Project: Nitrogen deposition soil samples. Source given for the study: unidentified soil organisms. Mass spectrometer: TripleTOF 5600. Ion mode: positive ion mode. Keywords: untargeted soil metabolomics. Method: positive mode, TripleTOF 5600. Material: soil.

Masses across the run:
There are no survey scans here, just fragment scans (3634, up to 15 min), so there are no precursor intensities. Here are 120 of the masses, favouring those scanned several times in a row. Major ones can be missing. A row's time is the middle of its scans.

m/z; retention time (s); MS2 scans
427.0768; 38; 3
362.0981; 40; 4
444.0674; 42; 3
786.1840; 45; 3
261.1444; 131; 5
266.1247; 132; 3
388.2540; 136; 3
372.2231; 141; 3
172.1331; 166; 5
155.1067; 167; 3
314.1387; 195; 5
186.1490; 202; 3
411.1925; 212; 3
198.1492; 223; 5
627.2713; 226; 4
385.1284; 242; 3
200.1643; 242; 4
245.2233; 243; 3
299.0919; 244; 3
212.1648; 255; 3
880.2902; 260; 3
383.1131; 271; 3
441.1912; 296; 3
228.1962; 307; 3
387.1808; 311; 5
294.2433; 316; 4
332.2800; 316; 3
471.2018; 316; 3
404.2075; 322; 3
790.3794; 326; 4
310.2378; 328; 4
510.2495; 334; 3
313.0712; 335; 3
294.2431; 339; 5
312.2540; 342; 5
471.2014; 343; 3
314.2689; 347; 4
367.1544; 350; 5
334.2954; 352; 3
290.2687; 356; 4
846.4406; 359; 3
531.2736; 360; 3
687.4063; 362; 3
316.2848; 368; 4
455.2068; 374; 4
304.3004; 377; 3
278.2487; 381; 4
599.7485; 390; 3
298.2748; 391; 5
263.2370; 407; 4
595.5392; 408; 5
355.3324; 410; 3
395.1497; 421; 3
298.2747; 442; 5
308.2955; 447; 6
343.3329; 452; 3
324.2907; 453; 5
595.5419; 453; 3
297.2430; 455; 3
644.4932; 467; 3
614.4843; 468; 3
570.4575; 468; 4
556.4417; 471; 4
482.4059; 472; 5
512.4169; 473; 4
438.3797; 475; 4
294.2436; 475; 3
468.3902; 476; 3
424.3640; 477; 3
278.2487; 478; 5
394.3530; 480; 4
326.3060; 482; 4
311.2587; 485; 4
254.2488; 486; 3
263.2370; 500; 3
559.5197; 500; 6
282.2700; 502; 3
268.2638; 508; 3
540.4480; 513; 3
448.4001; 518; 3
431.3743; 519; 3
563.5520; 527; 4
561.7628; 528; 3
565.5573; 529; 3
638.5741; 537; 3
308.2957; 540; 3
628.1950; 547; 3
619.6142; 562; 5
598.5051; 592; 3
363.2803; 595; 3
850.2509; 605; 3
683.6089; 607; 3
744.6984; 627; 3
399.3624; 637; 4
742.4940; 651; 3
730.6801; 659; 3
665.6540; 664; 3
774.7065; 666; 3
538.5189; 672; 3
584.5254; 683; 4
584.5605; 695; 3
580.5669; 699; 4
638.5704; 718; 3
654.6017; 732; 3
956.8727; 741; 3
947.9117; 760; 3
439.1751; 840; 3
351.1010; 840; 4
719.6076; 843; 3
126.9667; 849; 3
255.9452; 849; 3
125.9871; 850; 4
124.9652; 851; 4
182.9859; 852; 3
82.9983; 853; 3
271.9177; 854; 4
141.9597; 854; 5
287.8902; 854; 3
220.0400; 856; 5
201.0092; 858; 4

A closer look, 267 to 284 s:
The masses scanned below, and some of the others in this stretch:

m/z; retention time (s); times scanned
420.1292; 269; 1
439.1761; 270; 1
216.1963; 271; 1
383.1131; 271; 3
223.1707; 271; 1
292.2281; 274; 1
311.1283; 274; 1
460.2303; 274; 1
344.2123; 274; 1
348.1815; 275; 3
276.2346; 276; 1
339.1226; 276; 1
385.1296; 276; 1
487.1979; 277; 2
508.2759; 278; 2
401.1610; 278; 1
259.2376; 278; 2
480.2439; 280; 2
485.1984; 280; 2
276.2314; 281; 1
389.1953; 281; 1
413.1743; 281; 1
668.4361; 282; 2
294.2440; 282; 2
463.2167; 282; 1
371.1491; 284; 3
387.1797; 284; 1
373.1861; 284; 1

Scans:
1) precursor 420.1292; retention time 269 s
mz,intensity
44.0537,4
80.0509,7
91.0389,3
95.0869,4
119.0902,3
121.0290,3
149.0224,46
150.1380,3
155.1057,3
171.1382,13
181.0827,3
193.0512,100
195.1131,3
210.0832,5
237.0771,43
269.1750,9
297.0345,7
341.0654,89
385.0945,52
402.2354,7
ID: Tentatively O=C(O)c1ccc(C(=O)OCCOC(=O)c2ccc(C(=O)OCCO)cc2)cc1 (C20H18O9, [M+NH4]+).
Possible structures for C20H18O9 [M+NH4]+ (probability): O=C(O)c1ccc(C(=O)OCCOC(=O)c2ccc(C(=O)OCCO)cc2)cc1 0.60; O=C(O)c1cccc(C(=O)OCCOC(=O)c2ccc(C(=O)OCCO)cc2)c1 0.05; not listed 0.35
Peak assignments: m/z 149.0224 C8H5O3+; m/z 193.0512 C10H9O4+; m/z 237.0771 C12H13O5+; m/z 341.0654 C18H13O7+; m/z 385.0945 C20H17O8+ (loss of H2O + NH3)

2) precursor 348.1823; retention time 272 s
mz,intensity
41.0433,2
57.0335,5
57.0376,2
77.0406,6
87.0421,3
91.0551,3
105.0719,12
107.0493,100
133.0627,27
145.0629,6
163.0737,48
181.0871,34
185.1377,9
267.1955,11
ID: Best ion formula, uncertain: C19H26NO5+. A better scan would help confirm this.
Possible structures for C19H22O5 [M+NH4]+ (probability): OCC(O)COc1ccc(Cc2ccc(OCC3CO3)cc2)cc1 0.13; not listed 0.87
Peak assignments: m/z 57.0335 C3H5O+; m/z 107.0493 C7H7O+; m/z 181.0871 C10H13O3+

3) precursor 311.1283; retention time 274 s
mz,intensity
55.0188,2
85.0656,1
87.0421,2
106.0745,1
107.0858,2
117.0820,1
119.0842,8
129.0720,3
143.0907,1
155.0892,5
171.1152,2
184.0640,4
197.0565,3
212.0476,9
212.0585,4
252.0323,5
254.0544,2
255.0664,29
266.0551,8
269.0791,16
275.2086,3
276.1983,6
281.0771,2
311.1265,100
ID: Best ion formula, uncertain: C17H20NaO4+. This ion alone may not settle the call.

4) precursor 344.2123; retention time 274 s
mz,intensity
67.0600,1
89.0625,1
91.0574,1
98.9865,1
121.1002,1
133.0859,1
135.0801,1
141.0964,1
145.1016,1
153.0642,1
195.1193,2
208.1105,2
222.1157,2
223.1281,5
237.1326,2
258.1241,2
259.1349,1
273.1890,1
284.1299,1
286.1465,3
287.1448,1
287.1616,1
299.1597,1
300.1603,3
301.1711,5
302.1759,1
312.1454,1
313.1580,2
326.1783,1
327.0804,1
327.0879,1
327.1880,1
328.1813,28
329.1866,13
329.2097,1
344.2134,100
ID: C23H26N3+; most likely C23H25N3 as [M+H]+. No structure assigned.
Possible structures for C23H25N3 [M+H]+ (probability): Methyl violet 2B free base, CN(C)c1ccc(C(=C2C=CC(=N)C=C2)c2ccc(N(C)C)cc2)cc1 0.46; CN(C)c1ccc(C(=Cc2ccccn2)c2ccc(N(C)C)cc2)cc1 0.03; not listed 0.51
Peak assignments: m/z 208.1105 C15H14N+; m/z 301.1711 C21H21N2+ (loss of C2H5N); m/z 328.1813 C22H22N3+ (loss of CH4); m/z 344.2134 C23H26N3+ precursor

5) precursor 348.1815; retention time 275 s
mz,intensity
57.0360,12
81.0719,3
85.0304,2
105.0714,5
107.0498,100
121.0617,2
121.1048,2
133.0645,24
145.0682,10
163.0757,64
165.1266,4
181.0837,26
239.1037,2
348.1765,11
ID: Tentatively OCC(O)COc1ccc(Cc2ccc(OCC3CO3)cc2)cc1 (C19H22O5, [M+NH4]+). Class: Benzene and substituted derivatives.
Possible structures for C19H22O5 [M+NH4]+ (probability): OCC(O)COc1ccc(Cc2ccc(OCC3CO3)cc2)cc1 0.61; not listed 0.39
Peak assignments: m/z 105.0714 C8H9+; m/z 107.0498 C7H7O+; m/z 133.0645 C9H9O+; m/z 163.0757 C10H11O2+

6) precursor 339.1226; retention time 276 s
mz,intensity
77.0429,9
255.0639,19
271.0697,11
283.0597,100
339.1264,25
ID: The ion is C20H19O5+.
Peak assignments: m/z 255.0639 C15H11O4+ (loss of C5H8O); m/z 283.0597 C16H11O5+ (loss of C4H8); m/z 339.1264 C20H19O5+ precursor

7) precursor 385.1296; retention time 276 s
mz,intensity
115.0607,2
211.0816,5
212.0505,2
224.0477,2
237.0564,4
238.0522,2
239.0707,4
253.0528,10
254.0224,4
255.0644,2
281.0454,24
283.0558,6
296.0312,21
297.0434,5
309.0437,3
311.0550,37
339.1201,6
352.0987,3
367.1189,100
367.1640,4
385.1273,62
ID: C21H21O7+; most likely C21H20O7 as [M+H]+. No structure assigned. Class: Isoflavonoids.
Peak assignments: m/z 237.0564 C15H9O3+; m/z 239.0707 C15H11O3+; m/z 281.0454 C16H9O5+; m/z 311.0550 C17H11O6+ (loss of C4H10O); m/z 339.1201 C20H19O5+ (loss of CH2O2); m/z 367.1189 C21H19O6+ (loss of H2O); m/z 385.1273 C21H21O7+ precursor

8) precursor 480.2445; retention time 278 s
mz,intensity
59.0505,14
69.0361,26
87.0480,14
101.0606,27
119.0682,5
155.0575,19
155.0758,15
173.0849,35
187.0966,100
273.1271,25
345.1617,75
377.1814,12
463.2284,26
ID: The ion is C21H38NO11+. Class: Carboxylic acids and derivatives. A better scan would help confirm this.
Peak assignments: m/z 59.0505 C3H7O+; m/z 101.0606 C5H9O2+; m/z 187.0966 C9H15O4+; m/z 377.1814 C17H29O9+

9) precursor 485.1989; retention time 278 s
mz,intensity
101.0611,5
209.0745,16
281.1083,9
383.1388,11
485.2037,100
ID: The ion is C21H34NaO11+. A better scan would help confirm this.

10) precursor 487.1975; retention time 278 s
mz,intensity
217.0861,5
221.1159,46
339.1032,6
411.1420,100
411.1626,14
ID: Best ion formula, uncertain: C21H34NaO11+. What was isolated is the M+2 isotope of that ion.

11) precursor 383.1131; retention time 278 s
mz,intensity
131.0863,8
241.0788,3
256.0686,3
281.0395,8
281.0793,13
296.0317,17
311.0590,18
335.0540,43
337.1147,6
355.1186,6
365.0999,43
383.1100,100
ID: Best ion formula, uncertain: C21H19O7+.
Peak assignments: m/z 131.0863 C10H11+; m/z 281.0793 C17H13O4+; m/z 335.0540 C19H11O6+; m/z 355.1186 C20H19O6+ (loss of CO); m/z 365.0999 C21H17O6+ (loss of H2O); m/z 383.1100 C21H19O7+ precursor

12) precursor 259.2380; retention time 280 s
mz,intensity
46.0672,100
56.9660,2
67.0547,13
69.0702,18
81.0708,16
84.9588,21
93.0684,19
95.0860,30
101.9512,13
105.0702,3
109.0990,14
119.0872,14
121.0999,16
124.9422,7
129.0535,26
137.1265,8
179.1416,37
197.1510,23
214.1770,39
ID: Small ions: 95.0860 C7H11+, 81.0708 C6H9+, 69.0702 C5H9+, 67.0547 C5H7+. Formula: undetermined. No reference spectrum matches.

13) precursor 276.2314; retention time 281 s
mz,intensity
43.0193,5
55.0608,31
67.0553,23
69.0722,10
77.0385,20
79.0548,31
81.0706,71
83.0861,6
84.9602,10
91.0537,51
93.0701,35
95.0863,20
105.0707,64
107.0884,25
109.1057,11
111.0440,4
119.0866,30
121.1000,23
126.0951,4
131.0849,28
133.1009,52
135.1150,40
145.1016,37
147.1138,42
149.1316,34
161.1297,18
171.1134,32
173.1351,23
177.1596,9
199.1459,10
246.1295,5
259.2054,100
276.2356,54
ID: The ion is C18H30NO+.
Peak assignments: m/z 43.0193 C2H3O+; m/z 67.0553 C5H7+; m/z 77.0385 C6H5+; m/z 79.0548 C6H7+; m/z 81.0706 C6H9+; m/z 83.0861 C6H11+; m/z 91.0537 C7H7+; m/z 93.0701 C7H9+; m/z 95.0863 C7H11+; m/z 105.0707 C8H9+; m/z 119.0866 C9H11+; m/z 121.1000 C9H13+; m/z 131.0849 C10H11+; m/z 133.1009 C10H13+; m/z 145.1016 C11H13+; m/z 149.1316 C11H17+; m/z 259.2054 C18H27O+ (loss of NH3); m/z 276.2356 C18H30NO+ precursor

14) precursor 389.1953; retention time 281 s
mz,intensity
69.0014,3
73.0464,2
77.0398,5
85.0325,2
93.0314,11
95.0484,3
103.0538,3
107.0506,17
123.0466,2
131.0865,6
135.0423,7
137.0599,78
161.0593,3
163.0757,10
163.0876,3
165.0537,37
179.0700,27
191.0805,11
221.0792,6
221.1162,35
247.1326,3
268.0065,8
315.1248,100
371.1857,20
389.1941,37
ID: C22H29O6+; most likely C22H28O6 as [M+H]+. No structure assigned.
Peak assignments: m/z 77.0398 C6H5+; m/z 107.0506 C7H7O+; m/z 131.0865 C10H11+; m/z 137.0599 C8H9O2+; m/z 163.0757 C10H11O2+; m/z 165.0537 C9H9O3+; m/z 179.0700 C10H11O3+; m/z 221.0792 C12H13O4+; m/z 221.1162 C13H17O3+; m/z 315.1248 C18H19O5+ (loss of C4H10O); m/z 371.1857 C22H27O5+ (loss of H2O); m/z 389.1941 C22H29O6+ precursor

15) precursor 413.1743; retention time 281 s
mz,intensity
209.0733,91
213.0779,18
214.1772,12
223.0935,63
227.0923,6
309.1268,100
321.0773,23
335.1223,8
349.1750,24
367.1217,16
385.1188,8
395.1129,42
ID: Best ion formula, uncertain: C18H30NaO9+. This ion alone may not settle the call.

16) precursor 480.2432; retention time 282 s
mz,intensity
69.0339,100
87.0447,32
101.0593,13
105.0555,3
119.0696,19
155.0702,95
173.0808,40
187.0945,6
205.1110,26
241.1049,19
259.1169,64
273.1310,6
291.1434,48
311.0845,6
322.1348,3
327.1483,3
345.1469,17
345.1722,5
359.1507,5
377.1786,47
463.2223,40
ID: The ion is C21H38NO11+. Class: Carboxylic acids and derivatives.
Peak assignments: m/z 69.0339 C4H5O+; m/z 87.0447 C4H7O2+; m/z 101.0593 C5H9O2+; m/z 119.0696 C5H11O3+; m/z 155.0702 C8H11O3+; m/z 173.0808 C8H13O4+; m/z 259.1169 C12H19O6+; m/z 291.1434 C13H23O7+; m/z 345.1722 C20H25O5+; m/z 377.1786 C17H29O9+; m/z 463.2223 C21H35O11+ (loss of NH3)

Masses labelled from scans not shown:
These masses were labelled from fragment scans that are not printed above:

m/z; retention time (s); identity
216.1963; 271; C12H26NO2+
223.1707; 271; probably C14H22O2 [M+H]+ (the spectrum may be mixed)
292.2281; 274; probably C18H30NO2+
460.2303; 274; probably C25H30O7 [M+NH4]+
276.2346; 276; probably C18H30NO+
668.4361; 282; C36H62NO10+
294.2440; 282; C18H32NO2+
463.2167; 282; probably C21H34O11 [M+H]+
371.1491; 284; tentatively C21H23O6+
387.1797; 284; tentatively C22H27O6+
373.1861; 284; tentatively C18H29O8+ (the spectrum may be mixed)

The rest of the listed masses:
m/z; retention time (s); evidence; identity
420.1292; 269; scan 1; tentatively O=C(O)c1ccc(C(=O)OCCOC(=O)c2ccc(C(=O)OCCO)cc2)cc1, C20H18O9 [M+NH4]+, usually a lab contaminant
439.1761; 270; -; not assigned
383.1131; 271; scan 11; tentatively C21H19O7+
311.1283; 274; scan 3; tentatively C17H20NaO4+
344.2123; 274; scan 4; probably C23H25N3 [M+H]+
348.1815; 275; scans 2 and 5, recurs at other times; tentatively OCC(O)COc1ccc(Cc2ccc(OCC3CO3)cc2)cc1, C19H22O5 [M+NH4]+ (perhaps background, or a peak's tail)
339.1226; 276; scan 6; C20H19O5+
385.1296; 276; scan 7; probably C21H20O7 [M+H]+
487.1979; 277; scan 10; perhaps an isotope peak of C21H34NaO11+
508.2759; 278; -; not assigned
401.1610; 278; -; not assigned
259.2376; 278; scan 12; not assigned
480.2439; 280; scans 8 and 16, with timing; probably [M+NH4]+ of the molecule that gives 463.2167 (C21H34O11)
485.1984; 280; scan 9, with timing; probably [M+Na]+ of the molecule that gives 463.2167 (C21H34O11)
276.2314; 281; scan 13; C18H30NO+
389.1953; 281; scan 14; probably C22H28O6 [M+H]+
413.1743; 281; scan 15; tentatively C18H30NaO9+

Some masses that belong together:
- At 282 s, 3 masses probably come from one molecule, C21H34O11: 463.2167 [M+H]+, 485.1984 [M+Na]+ and 480.2439 [M+NH4]+.